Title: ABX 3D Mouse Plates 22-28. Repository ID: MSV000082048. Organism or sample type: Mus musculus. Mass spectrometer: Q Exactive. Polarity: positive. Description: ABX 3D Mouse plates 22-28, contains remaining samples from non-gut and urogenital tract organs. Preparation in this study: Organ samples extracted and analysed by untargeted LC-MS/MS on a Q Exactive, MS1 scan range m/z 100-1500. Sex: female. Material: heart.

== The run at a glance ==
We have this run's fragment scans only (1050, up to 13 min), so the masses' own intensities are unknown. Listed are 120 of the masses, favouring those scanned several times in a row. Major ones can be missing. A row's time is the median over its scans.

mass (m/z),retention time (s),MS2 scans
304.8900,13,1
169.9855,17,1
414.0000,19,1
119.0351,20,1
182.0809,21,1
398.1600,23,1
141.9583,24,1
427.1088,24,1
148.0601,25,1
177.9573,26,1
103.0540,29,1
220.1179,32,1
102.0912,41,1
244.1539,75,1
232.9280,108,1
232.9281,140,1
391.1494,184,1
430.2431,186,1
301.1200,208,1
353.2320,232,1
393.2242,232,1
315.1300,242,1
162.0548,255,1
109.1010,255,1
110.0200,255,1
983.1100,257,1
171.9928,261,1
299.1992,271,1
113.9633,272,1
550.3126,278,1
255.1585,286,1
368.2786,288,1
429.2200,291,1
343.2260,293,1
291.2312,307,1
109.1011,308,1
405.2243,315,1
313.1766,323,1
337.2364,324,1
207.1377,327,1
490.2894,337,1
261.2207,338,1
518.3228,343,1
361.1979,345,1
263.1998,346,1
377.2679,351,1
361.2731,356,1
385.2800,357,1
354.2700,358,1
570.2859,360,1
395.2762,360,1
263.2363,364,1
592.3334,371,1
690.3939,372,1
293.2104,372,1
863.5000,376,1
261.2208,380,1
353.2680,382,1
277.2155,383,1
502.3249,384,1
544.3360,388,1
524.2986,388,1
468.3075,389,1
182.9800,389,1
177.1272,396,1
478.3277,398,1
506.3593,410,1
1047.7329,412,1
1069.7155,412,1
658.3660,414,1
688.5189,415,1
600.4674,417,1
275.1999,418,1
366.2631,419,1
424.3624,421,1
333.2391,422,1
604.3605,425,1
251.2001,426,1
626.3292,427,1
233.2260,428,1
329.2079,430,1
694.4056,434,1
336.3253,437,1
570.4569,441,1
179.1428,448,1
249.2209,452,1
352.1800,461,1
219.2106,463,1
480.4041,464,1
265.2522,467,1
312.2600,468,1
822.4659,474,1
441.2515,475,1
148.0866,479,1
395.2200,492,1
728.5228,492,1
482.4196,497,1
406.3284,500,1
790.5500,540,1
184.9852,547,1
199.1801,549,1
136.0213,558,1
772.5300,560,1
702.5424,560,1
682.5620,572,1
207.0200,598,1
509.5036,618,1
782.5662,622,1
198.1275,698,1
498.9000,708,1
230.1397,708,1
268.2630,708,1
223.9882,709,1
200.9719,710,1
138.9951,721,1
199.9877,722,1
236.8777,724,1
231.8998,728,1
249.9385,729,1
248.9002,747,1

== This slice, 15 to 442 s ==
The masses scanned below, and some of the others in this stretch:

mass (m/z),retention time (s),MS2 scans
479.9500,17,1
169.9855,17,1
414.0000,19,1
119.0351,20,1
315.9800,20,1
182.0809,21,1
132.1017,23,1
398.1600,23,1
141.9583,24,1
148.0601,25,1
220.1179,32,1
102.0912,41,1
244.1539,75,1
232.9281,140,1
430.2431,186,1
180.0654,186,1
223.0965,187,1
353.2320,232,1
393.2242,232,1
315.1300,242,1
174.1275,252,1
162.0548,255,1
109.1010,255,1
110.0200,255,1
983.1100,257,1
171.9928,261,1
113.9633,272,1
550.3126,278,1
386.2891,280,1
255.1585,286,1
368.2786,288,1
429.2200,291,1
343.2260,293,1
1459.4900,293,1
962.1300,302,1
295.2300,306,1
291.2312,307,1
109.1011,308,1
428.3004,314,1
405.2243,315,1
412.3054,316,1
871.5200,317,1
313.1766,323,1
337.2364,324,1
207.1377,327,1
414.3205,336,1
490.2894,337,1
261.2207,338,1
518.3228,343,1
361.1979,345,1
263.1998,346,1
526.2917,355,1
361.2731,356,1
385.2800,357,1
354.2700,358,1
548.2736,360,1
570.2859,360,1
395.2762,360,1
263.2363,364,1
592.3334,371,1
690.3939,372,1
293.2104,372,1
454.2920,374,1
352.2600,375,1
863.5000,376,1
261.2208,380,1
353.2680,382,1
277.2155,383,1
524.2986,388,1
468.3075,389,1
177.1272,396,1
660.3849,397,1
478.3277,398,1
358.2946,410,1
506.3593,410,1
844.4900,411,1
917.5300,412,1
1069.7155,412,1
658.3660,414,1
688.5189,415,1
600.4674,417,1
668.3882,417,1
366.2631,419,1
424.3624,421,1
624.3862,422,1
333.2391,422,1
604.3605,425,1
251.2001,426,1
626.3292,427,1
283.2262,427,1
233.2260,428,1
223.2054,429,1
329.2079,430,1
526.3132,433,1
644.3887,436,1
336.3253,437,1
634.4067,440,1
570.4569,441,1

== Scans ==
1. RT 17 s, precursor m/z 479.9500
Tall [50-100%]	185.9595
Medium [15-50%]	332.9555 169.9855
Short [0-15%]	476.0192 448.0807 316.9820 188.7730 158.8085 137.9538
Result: Reads as inorganic or metal-containing ion.

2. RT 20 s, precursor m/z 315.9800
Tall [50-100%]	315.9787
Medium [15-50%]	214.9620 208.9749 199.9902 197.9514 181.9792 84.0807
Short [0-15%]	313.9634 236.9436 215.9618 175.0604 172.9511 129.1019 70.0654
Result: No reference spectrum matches. No confident formula. By mass alone: 84.0807 C5H10N+, 70.0654 C4H8N+. Possible markers: 84.0807 (lysine or pipecolate immonium), 70.0654 (proline immonium).

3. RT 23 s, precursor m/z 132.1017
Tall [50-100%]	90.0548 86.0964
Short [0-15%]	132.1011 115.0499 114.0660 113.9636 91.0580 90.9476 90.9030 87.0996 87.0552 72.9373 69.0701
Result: C6H14NO2+; most likely C6H13NO2 as [M+H]+. No structure assigned. Class: Carboxylic acids and derivatives.
Chance of each structure for C6H13NO2 [M+H]+:
  2-(propan-2-ylamino)propanoic acid, CC(C)NC(C)C(=O)O: 0.05
  Leucine, CC(C)CC(N)C(=O)O: 0.05
  none of these: 0.90
Assigned peaks:
  132.1011 C6H14NO2+ (precursor)
  90.0548 C3H8NO2+
  86.0964 C5H12N+

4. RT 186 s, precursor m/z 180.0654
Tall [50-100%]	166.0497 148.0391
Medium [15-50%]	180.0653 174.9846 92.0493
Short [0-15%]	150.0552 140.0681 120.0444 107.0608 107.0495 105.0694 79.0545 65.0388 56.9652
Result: Best ion formula, uncertain: C9H10NO3+.
Assigned peaks:
  180.0653 C9H10NO3+ (precursor)
  166.0497 C8H8NO3+
  148.0391 C8H6NO2+
  120.0444 C7H6NO+
  92.0493 C6H6N+

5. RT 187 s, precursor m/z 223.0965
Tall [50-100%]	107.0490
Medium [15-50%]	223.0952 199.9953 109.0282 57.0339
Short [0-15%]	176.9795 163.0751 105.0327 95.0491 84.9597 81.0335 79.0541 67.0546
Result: Composition C12H15O4+; not identified further.
Assigned peaks:
  223.0952 C12H15O4+ (precursor)
  163.0751 C10H11O2+
  109.0282 C6H5O2+
  107.0490 C7H7O+
  105.0327 C7H5O+
  95.0491 C6H7O+
  81.0335 C5H5O+
  79.0541 C6H7+
  67.0546 C5H7+
  57.0339 C3H5O+

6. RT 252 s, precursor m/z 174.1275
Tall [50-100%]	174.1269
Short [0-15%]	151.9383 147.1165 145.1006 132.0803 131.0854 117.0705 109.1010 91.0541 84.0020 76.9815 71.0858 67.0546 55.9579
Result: Composition C12H16N+; not identified further.
Assigned peaks:
  174.1269 C12H16N+ (precursor)
  147.1165 C11H15+
  145.1006 C11H13+
  132.0803 C9H10N+
  131.0854 C10H11+
  117.0705 C9H9+
  109.1010 C8H13+
  91.0541 C7H7+
  71.0858 C5H11+
  67.0546 C5H7+

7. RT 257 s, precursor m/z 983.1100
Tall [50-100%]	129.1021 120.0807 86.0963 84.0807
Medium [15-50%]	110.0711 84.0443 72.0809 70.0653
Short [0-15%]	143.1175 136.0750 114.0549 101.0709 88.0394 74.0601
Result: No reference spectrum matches. No confident formula. By mass alone: 143.1175 C7H15N2O+, 129.1021 C6H13N2O+, 120.0807 C8H10N+, 114.0549 C5H8NO2+, 110.0711 C5H8N3+, 101.0709 C4H9N2O+, 88.0394 C3H6NO2+, 86.0963 C5H12N+, 84.0807 C5H10N+, 84.0443 C4H6NO+, 74.0601 C3H8NO+, 72.0809 C4H10N+, 70.0653 C4H8N+. Possible markers: 120.0807 (phenylalanine immonium), 110.0711 (histidine immonium), 86.0963 (leucine or isoleucine immonium).

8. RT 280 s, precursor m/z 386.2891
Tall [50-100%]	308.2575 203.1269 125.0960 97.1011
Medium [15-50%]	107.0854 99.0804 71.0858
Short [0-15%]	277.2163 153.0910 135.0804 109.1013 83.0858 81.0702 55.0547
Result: Best ion formula, uncertain: C21H40NO5+. Another ion of the same compound would help confirm this.
Assigned peaks:
  308.2575 C19H34NO2+
  277.2163 C18H29O2+
  203.1269 C10H19O4+
  153.0910 C9H13O2+
  135.0804 C9H11O+
  125.0960 C8H13O+
  109.1013 C8H13+
  107.0854 C8H11+
  99.0804 C6H11O+
  97.1011 C7H13+
  83.0858 C6H11+
  81.0702 C6H9+
  71.0858 C5H11+
  55.0547 C4H7+

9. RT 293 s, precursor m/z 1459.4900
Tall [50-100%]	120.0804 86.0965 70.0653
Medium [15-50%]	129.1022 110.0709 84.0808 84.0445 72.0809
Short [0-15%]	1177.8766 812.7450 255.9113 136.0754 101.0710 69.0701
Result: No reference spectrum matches. No confident formula. By mass alone: 136.0754 C8H10NO+, 129.1022 C6H13N2O+, 120.0804 C8H10N+, 110.0709 C5H8N3+, 101.0710 C4H9N2O+, 86.0965 C5H12N+, 84.0808 C5H10N+, 84.0445 C4H6NO+, 72.0809 C4H10N+, 70.0653 C4H8N+, 69.0701 C5H9+. Possible markers: 120.0804 (phenylalanine immonium), 110.0709 (histidine immonium), 84.0808 (lysine or pipecolate immonium).

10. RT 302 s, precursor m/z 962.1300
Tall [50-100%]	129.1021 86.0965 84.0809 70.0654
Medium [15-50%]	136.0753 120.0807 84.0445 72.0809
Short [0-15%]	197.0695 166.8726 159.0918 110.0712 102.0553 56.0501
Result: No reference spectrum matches. No confident formula. By mass alone: 159.0918 C10H11N2+, 136.0753 C8H10NO+, 129.1021 C6H13N2O+, 120.0807 C8H10N+, 110.0712 C5H8N3+, 102.0553 C4H8NO2+, 86.0965 C5H12N+, 84.0809 C5H10N+, 84.0445 C4H6NO+, 72.0809 C4H10N+, 70.0654 C4H8N+. Possible markers: 136.0753 (tyrosine immonium), 120.0807 (phenylalanine immonium), 86.0965 (leucine or isoleucine immonium).

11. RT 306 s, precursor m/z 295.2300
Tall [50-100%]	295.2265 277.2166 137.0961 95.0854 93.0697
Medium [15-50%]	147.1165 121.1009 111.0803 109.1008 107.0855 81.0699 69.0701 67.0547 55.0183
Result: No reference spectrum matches. No confident formula. By mass alone: 95.0854 C7H11+, 93.0697 C7H9+, 81.0699 C6H9+, 69.0701 C5H9+, 67.0547 C5H7+, 55.0183 C3H3O+.

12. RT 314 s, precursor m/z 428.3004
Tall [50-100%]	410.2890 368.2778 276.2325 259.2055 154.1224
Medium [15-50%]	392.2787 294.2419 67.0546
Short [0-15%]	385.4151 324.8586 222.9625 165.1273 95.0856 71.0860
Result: Composition C23H42NO6+; not identified further.
Assigned peaks:
  410.2890 C23H40NO5+
  392.2787 C23H38NO4+
  368.2778 C21H38NO4+
  294.2419 C18H32NO2+
  276.2325 C18H30NO+
  165.1273 C11H17O+
  154.1224 C9H16NO+
  95.0856 C7H11+
  71.0860 C5H11+
  67.0546 C5H7+

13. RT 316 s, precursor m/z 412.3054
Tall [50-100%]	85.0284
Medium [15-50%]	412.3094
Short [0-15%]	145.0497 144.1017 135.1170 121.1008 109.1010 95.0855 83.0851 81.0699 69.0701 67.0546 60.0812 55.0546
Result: Fragments are those of a acylcarnitine. Mass fits CAR 16:2;O, C23H41NO5, as [M+H]+.
Assigned peaks:
  412.3094 C23H42NO5+ (precursor)
  95.0855 C7H11+
  85.0284 C4H5O2+
  81.0699 C6H9+
  60.0812 C3H10N+

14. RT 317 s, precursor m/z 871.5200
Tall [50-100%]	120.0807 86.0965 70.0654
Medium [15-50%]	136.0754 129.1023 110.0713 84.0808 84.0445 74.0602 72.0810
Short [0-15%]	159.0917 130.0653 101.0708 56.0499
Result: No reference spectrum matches. No confident formula. By mass alone: 159.0917 C10H11N2+, 136.0754 C8H10NO+, 130.0653 C9H8N+, 129.1023 C6H13N2O+, 120.0807 C8H10N+, 110.0713 C5H8N3+, 101.0708 C4H9N2O+, 86.0965 C5H12N+, 84.0808 C5H10N+, 84.0445 C4H6NO+, 74.0602 C3H8NO+, 72.0810 C4H10N+, 70.0654 C4H8N+, 56.0499 C3H6N+. Possible markers: 136.0754 (tyrosine immonium), 120.0807 (phenylalanine immonium), 110.0713 (histidine immonium).

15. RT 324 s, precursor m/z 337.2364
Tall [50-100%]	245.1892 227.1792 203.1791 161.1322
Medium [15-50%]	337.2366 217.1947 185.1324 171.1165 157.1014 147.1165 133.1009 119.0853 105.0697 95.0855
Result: Composition C20H33O4+; not identified further.
Assigned peaks:
  337.2366 C20H33O4+ (precursor)
  245.1892 C17H25O+
  227.1792 C17H23+
  217.1947 C16H25+
  203.1791 C15H23+
  185.1324 C14H17+
  171.1165 C13H15+
  161.1322 C12H17+
  157.1014 C12H13+
  147.1165 C11H15+
  133.1009 C10H13+
  119.0853 C9H11+
  105.0697 C8H9+
  95.0855 C7H11+

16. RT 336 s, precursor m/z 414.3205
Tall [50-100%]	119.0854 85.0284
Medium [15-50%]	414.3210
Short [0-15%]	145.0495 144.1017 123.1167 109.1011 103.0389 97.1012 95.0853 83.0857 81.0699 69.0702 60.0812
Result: [M+H]+ of CAR 16:1;O, C23H43NO5 (rule-based lipid annotation).
Assigned peaks:
  414.3210 C23H44NO5+ (precursor)
  145.0495 C6H9O4+
  144.1017 C7H14NO2+
  119.0854 C9H11+
  85.0284 C4H5O2+
  60.0812 C3H10N+

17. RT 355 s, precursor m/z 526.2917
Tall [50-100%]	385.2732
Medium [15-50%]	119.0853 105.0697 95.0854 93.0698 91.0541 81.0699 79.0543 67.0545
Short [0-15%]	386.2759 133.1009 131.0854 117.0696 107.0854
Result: Fragments are those of a lysophosphatidylethanolamine. Mass fits LPE 22:6, C27H44NO7P, as [M+H]+.
Assigned peaks:
  385.2732 C25H37O3+
  133.1009 C10H13+
  131.0854 C10H11+
  119.0853 C9H11+
  117.0696 C9H9+
  107.0854 C8H11+
  105.0697 C8H9+
  95.0854 C7H11+
  93.0698 C7H9+
  91.0541 C7H7+
  81.0699 C6H9+
  79.0543 C6H7+
  67.0545 C5H7+

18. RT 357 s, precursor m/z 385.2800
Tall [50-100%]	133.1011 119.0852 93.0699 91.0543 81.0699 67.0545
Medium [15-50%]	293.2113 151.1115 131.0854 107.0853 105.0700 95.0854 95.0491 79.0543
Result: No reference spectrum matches. Formula candidates: C19H37N4O4+, score 0.61. The first would be C19H36N4O4 as [M+H]+. Under C19H37N4O4+: assigned ions: 151.1115 C10H15O+, 133.1011 C10H13+, 131.0854 C10H11+, 119.0852 C9H11+, 107.0853 C8H11+, 105.0700 C8H9+, 95.0854 C7H11+, 95.0491 C6H7O+, 93.0699 C7H9+, 91.0543 C7H7+, 81.0699 C6H9+, 79.0543 C6H7+, 67.0545 C5H7+.

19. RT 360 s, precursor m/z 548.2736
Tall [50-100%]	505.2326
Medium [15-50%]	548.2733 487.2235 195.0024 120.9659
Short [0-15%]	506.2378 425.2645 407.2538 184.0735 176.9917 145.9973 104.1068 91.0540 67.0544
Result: Appears at about the same time as scan 17, and the two masses fit one molecule, C27H44NO7P, as [M+H]+ there and [M+Na]+ here. That would make the ion C27H44NNaO7P+.
Assigned peaks:
  548.2733 C27H44NNaO7P+ (precursor)
  505.2326 C25H39NaO7P+
  195.0024 C3H9NaO6P+
  176.9917 C3H7NaO5P+
  145.9973 C2H6NNaO3P+
  104.1068 C5H14NO+
  91.0540 C7H7+
  67.0544 C5H7+

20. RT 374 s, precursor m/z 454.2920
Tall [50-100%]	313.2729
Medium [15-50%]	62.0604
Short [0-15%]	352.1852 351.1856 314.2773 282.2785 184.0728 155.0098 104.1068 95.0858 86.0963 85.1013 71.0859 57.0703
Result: Composition C21H45NO7P+; not identified further. Class: Glycerophospholipids.
Assigned peaks:
  313.2729 C19H37O3+
  282.2785 C18H36NO+
  184.0728 C5H15NO4P+
  104.1068 C5H14NO+
  71.0859 C5H11+
  62.0604 C2H8NO+
  57.0703 C4H9+

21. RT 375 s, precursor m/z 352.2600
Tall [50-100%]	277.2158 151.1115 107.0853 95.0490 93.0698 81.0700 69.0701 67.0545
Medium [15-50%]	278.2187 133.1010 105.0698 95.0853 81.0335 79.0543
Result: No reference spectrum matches. No confident formula. By mass alone: 151.1115 C10H15O+, 133.1010 C10H13+, 107.0853 C8H11+, 105.0698 C8H9+, 95.0853 C7H11+, 95.0490 C6H7O+, 93.0698 C7H9+, 81.0700 C6H9+, 81.0335 C5H5O+, 79.0543 C6H7+, 69.0701 C5H9+, 67.0545 C5H7+.

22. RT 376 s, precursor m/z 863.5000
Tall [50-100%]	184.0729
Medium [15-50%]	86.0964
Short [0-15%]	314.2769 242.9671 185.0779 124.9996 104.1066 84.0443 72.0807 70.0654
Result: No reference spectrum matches. No confident formula. By mass alone: 104.1066 C5H14NO+, 86.0964 C5H12N+, 72.0807 C4H10N+.

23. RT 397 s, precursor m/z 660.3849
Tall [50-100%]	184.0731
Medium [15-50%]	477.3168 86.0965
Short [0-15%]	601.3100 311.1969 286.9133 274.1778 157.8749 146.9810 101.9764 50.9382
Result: Best ion formula, uncertain: C31H60NNaO10P+.
Assigned peaks:
  601.3100 C28H51NaO10P+
  477.3168 C26H46NaO6+
  274.1778 C15H25NNaO2+
  146.9810 C2H5NaO4P+
  86.0965 C5H12N+

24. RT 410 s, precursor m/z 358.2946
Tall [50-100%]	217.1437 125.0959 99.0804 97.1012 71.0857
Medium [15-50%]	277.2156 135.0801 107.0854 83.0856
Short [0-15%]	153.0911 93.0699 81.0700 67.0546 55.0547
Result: Composition C20H40NO4+; not identified further. Class: Fatty Acyls.
Assigned peaks:
  277.2156 C18H29O2+
  217.1437 C11H21O4+
  153.0911 C9H13O2+
  135.0801 C9H11O+
  125.0959 C8H13O+
  107.0854 C8H11+
  99.0804 C6H11O+
  97.1012 C7H13+
  93.0699 C7H9+
  83.0856 C6H11+
  81.0700 C6H9+
  71.0857 C5H11+
  67.0546 C5H7+
  55.0547 C4H7+

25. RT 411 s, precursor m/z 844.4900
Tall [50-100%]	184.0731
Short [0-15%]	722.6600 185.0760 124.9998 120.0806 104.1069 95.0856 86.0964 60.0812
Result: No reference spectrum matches. No confident formula. By mass alone: 104.1069 C5H14NO+, 86.0964 C5H12N+.

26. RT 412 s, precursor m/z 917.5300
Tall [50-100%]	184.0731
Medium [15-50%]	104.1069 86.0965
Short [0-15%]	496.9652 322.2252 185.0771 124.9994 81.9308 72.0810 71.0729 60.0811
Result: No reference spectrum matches. No confident formula. By mass alone: 104.1069 C5H14NO+, 86.0965 C5H12N+. Possible markers: 104.1069 (choline).

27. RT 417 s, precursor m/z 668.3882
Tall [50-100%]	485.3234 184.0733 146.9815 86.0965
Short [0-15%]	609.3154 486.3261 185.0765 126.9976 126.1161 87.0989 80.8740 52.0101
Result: Composition C33H60NNaO9P+; not identified further.
Assigned peaks:
  609.3154 C30H51NaO9P+
  146.9815 C2H5NaO4P+
  86.0965 C5H12N+

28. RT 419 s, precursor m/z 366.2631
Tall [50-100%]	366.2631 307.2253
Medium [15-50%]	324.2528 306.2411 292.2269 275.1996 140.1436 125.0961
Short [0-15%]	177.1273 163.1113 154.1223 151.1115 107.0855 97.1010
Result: Composition C21H36NO4+; not identified further.
Assigned peaks:
  366.2631 C21H36NO4+ (precursor)
  324.2528 C19H34NO3+
  307.2253 C19H31O3+
  292.2269 C18H30NO2+
  275.1996 C18H27O2+
  177.1273 C12H17O+
  163.1113 C11H15O+
  154.1223 C9H16NO+
  151.1115 C10H15O+
  140.1436 C9H18N+
  125.0961 C8H13O+
  107.0855 C8H11+
  97.1010 C7H13+

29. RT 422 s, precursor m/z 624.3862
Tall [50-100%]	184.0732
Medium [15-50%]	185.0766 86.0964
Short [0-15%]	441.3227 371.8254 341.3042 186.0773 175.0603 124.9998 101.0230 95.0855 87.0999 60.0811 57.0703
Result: Composition C30H59NO10P+; not identified further. Class: Glycerophospholipids.
Assigned peaks:
  341.3042 C21H41O3+
  184.0732 C5H15NO4P+
  124.9998 C2H6O4P+
  86.0964 C5H12N+

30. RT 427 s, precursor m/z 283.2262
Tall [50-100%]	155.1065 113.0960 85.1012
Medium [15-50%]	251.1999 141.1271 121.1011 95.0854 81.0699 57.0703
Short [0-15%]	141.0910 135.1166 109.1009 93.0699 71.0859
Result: Composition C17H31O3+; not identified further.
Assigned peaks:
  251.1999 C16H27O2+
  155.1065 C9H15O2+
  141.1271 C9H17O+
  141.0910 C8H13O2+
  135.1166 C10H15+
  121.1011 C9H13+
  113.0960 C7H13O+
  109.1009 C8H13+
  95.0854 C7H11+
  93.0699 C7H9+
  85.1012 C6H13+
  81.0699 C6H9+
  71.0859 C5H11+
  57.0703 C4H9+

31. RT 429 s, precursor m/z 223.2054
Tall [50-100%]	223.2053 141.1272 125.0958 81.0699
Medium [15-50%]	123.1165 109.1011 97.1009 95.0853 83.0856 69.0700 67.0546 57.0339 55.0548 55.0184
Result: Composition C15H27O+; not identified further.
Assigned peaks:
  223.2053 C15H27O+ (precursor)
  141.1272 C9H17O+
  125.0958 C8H13O+
  123.1165 C9H15+
  109.1011 C8H13+
  97.1009 C7H13+
  95.0853 C7H11+
  83.0856 C6H11+
  81.0699 C6H9+
  69.0700 C5H9+
  67.0546 C5H7+
  57.0339 C3H5O+
  55.0548 C4H7+
  55.0184 C3H3O+

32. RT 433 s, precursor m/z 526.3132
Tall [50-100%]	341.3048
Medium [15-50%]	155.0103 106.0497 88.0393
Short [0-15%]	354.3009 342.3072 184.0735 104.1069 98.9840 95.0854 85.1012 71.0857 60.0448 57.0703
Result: [M+H]+ of C24H48NO9P. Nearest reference: LPS 18:0; the fit is partial. Compound class: lysophosphatidylserine.
Assigned peaks:
  354.3009 C21H40NO3+
  341.3048 C21H41O3+
  184.0735 C5H15NO4P+
  155.0103 C3H8O5P+
  106.0497 C3H8NO3+
  104.1069 C5H14NO+
  98.9840 H4O4P+
  95.0854 C7H11+

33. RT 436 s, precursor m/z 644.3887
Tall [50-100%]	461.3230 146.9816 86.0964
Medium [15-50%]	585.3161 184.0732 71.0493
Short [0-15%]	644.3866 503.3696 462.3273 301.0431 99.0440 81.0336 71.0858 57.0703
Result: Composition C31H60NNaO9P+; not identified further. Class: Glycerophospholipids.
Assigned peaks:
  644.3866 C31H60NNaO9P+ (precursor)
  585.3161 C28H51NaO9P+
  503.3696 C29H52NaO5+
  461.3230 C26H46NaO5+
  146.9816 C2H5NaO4P+
  99.0440 C5H7O2+
  86.0964 C5H12N+
  81.0336 C5H5O+
  71.0858 C5H11+
  71.0493 C4H7O+
  57.0703 C4H9+

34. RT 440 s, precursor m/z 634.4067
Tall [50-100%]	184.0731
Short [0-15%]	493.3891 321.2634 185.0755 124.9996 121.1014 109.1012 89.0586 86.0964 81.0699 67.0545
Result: Best ion formula, uncertain: C32H61NO9P+. Class: Glycerophospholipids.
Assigned peaks:
  493.3891 C30H53O5+
  184.0731 C5H15NO4P+
  109.1012 C8H13+
  86.0964 C5H12N+

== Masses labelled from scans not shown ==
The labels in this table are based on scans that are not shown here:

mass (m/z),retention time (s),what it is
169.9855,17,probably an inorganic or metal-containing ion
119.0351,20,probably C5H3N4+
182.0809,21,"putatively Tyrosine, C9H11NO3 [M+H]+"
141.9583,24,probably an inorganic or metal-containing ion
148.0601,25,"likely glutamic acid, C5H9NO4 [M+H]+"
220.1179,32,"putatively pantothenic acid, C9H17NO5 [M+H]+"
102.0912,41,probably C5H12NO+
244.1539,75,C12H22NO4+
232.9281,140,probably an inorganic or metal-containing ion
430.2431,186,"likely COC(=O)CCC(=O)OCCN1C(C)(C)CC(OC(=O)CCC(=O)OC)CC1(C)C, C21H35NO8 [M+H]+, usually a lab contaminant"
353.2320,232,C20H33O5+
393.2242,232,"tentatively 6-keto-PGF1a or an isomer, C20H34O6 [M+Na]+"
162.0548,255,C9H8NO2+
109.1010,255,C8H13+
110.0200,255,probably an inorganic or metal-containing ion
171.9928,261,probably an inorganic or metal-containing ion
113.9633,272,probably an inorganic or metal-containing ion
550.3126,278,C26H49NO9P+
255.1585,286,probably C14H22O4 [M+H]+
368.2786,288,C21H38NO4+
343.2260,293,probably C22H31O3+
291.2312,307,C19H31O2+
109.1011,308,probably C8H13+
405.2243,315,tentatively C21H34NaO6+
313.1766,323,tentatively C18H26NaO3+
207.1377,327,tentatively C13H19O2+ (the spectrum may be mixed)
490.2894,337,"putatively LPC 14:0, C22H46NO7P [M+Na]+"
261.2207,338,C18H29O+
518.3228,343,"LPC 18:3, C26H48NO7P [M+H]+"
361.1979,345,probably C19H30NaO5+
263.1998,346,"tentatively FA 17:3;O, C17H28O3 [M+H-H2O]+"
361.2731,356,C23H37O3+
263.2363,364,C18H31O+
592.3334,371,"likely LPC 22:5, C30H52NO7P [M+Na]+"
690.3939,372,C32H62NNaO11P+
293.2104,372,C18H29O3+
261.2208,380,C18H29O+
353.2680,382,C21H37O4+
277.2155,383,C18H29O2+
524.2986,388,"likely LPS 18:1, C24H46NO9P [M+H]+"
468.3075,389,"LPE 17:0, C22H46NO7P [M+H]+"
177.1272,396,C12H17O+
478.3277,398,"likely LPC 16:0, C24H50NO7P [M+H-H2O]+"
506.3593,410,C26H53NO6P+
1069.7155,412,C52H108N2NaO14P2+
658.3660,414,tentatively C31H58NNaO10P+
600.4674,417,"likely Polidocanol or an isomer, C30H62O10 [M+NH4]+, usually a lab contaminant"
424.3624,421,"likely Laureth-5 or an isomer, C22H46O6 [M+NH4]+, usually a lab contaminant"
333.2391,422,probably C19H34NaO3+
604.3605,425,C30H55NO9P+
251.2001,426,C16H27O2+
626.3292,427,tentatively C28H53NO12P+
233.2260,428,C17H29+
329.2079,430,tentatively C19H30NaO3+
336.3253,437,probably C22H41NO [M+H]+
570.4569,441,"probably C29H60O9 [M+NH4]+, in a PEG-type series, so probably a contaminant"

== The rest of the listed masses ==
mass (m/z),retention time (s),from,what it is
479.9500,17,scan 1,probably an inorganic or metal-containing ion
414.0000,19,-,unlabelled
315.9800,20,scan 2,unlabelled
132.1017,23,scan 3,probably C6H13NO2 [M+H]+
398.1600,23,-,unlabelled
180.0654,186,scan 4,tentatively C9H10NO3+
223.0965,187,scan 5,C12H15O4+
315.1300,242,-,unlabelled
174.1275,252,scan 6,C12H16N+
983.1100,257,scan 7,unlabelled
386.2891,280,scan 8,tentatively C21H40NO5+
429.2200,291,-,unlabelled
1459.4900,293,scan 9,unlabelled
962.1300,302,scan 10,unlabelled
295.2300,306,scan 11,unlabelled
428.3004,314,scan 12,C23H42NO6+
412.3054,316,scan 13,"CAR 16:2;O, C23H41NO5 [M+H]+"
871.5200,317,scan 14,unlabelled
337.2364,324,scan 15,C20H33O4+
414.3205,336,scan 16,"CAR 16:1;O, C23H43NO5 [M+H]+"
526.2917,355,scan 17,"LPE 22:6, C27H44NO7P [M+H]+"
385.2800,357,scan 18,unlabelled
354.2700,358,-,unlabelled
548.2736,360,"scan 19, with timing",probably [M+Na]+ of the molecule that gives 526.2917 (LPE 22:6)
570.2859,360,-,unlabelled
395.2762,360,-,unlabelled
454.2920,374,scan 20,C21H45NO7P+
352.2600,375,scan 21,unlabelled
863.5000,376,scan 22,unlabelled
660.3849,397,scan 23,tentatively C31H60NNaO10P+
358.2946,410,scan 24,C20H40NO4+
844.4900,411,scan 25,unlabelled
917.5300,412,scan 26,unlabelled
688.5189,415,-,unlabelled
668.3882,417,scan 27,C33H60NNaO9P+
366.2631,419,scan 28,C21H36NO4+
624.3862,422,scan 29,C30H59NO10P+
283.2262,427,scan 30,C17H31O3+
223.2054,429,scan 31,C15H27O+
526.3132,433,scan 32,"tentatively LPS 18:0 or an isomer, C24H48NO9P [M+H]+"
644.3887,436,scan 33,C31H60NNaO9P+
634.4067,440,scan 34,tentatively C32H61NO9P+

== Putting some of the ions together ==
- At 355 s, 2 masses probably come from one molecule, LPE 22:6 (C27H44NO7P): 526.2917 [M+H]+ and 548.2736 [M+Na]+.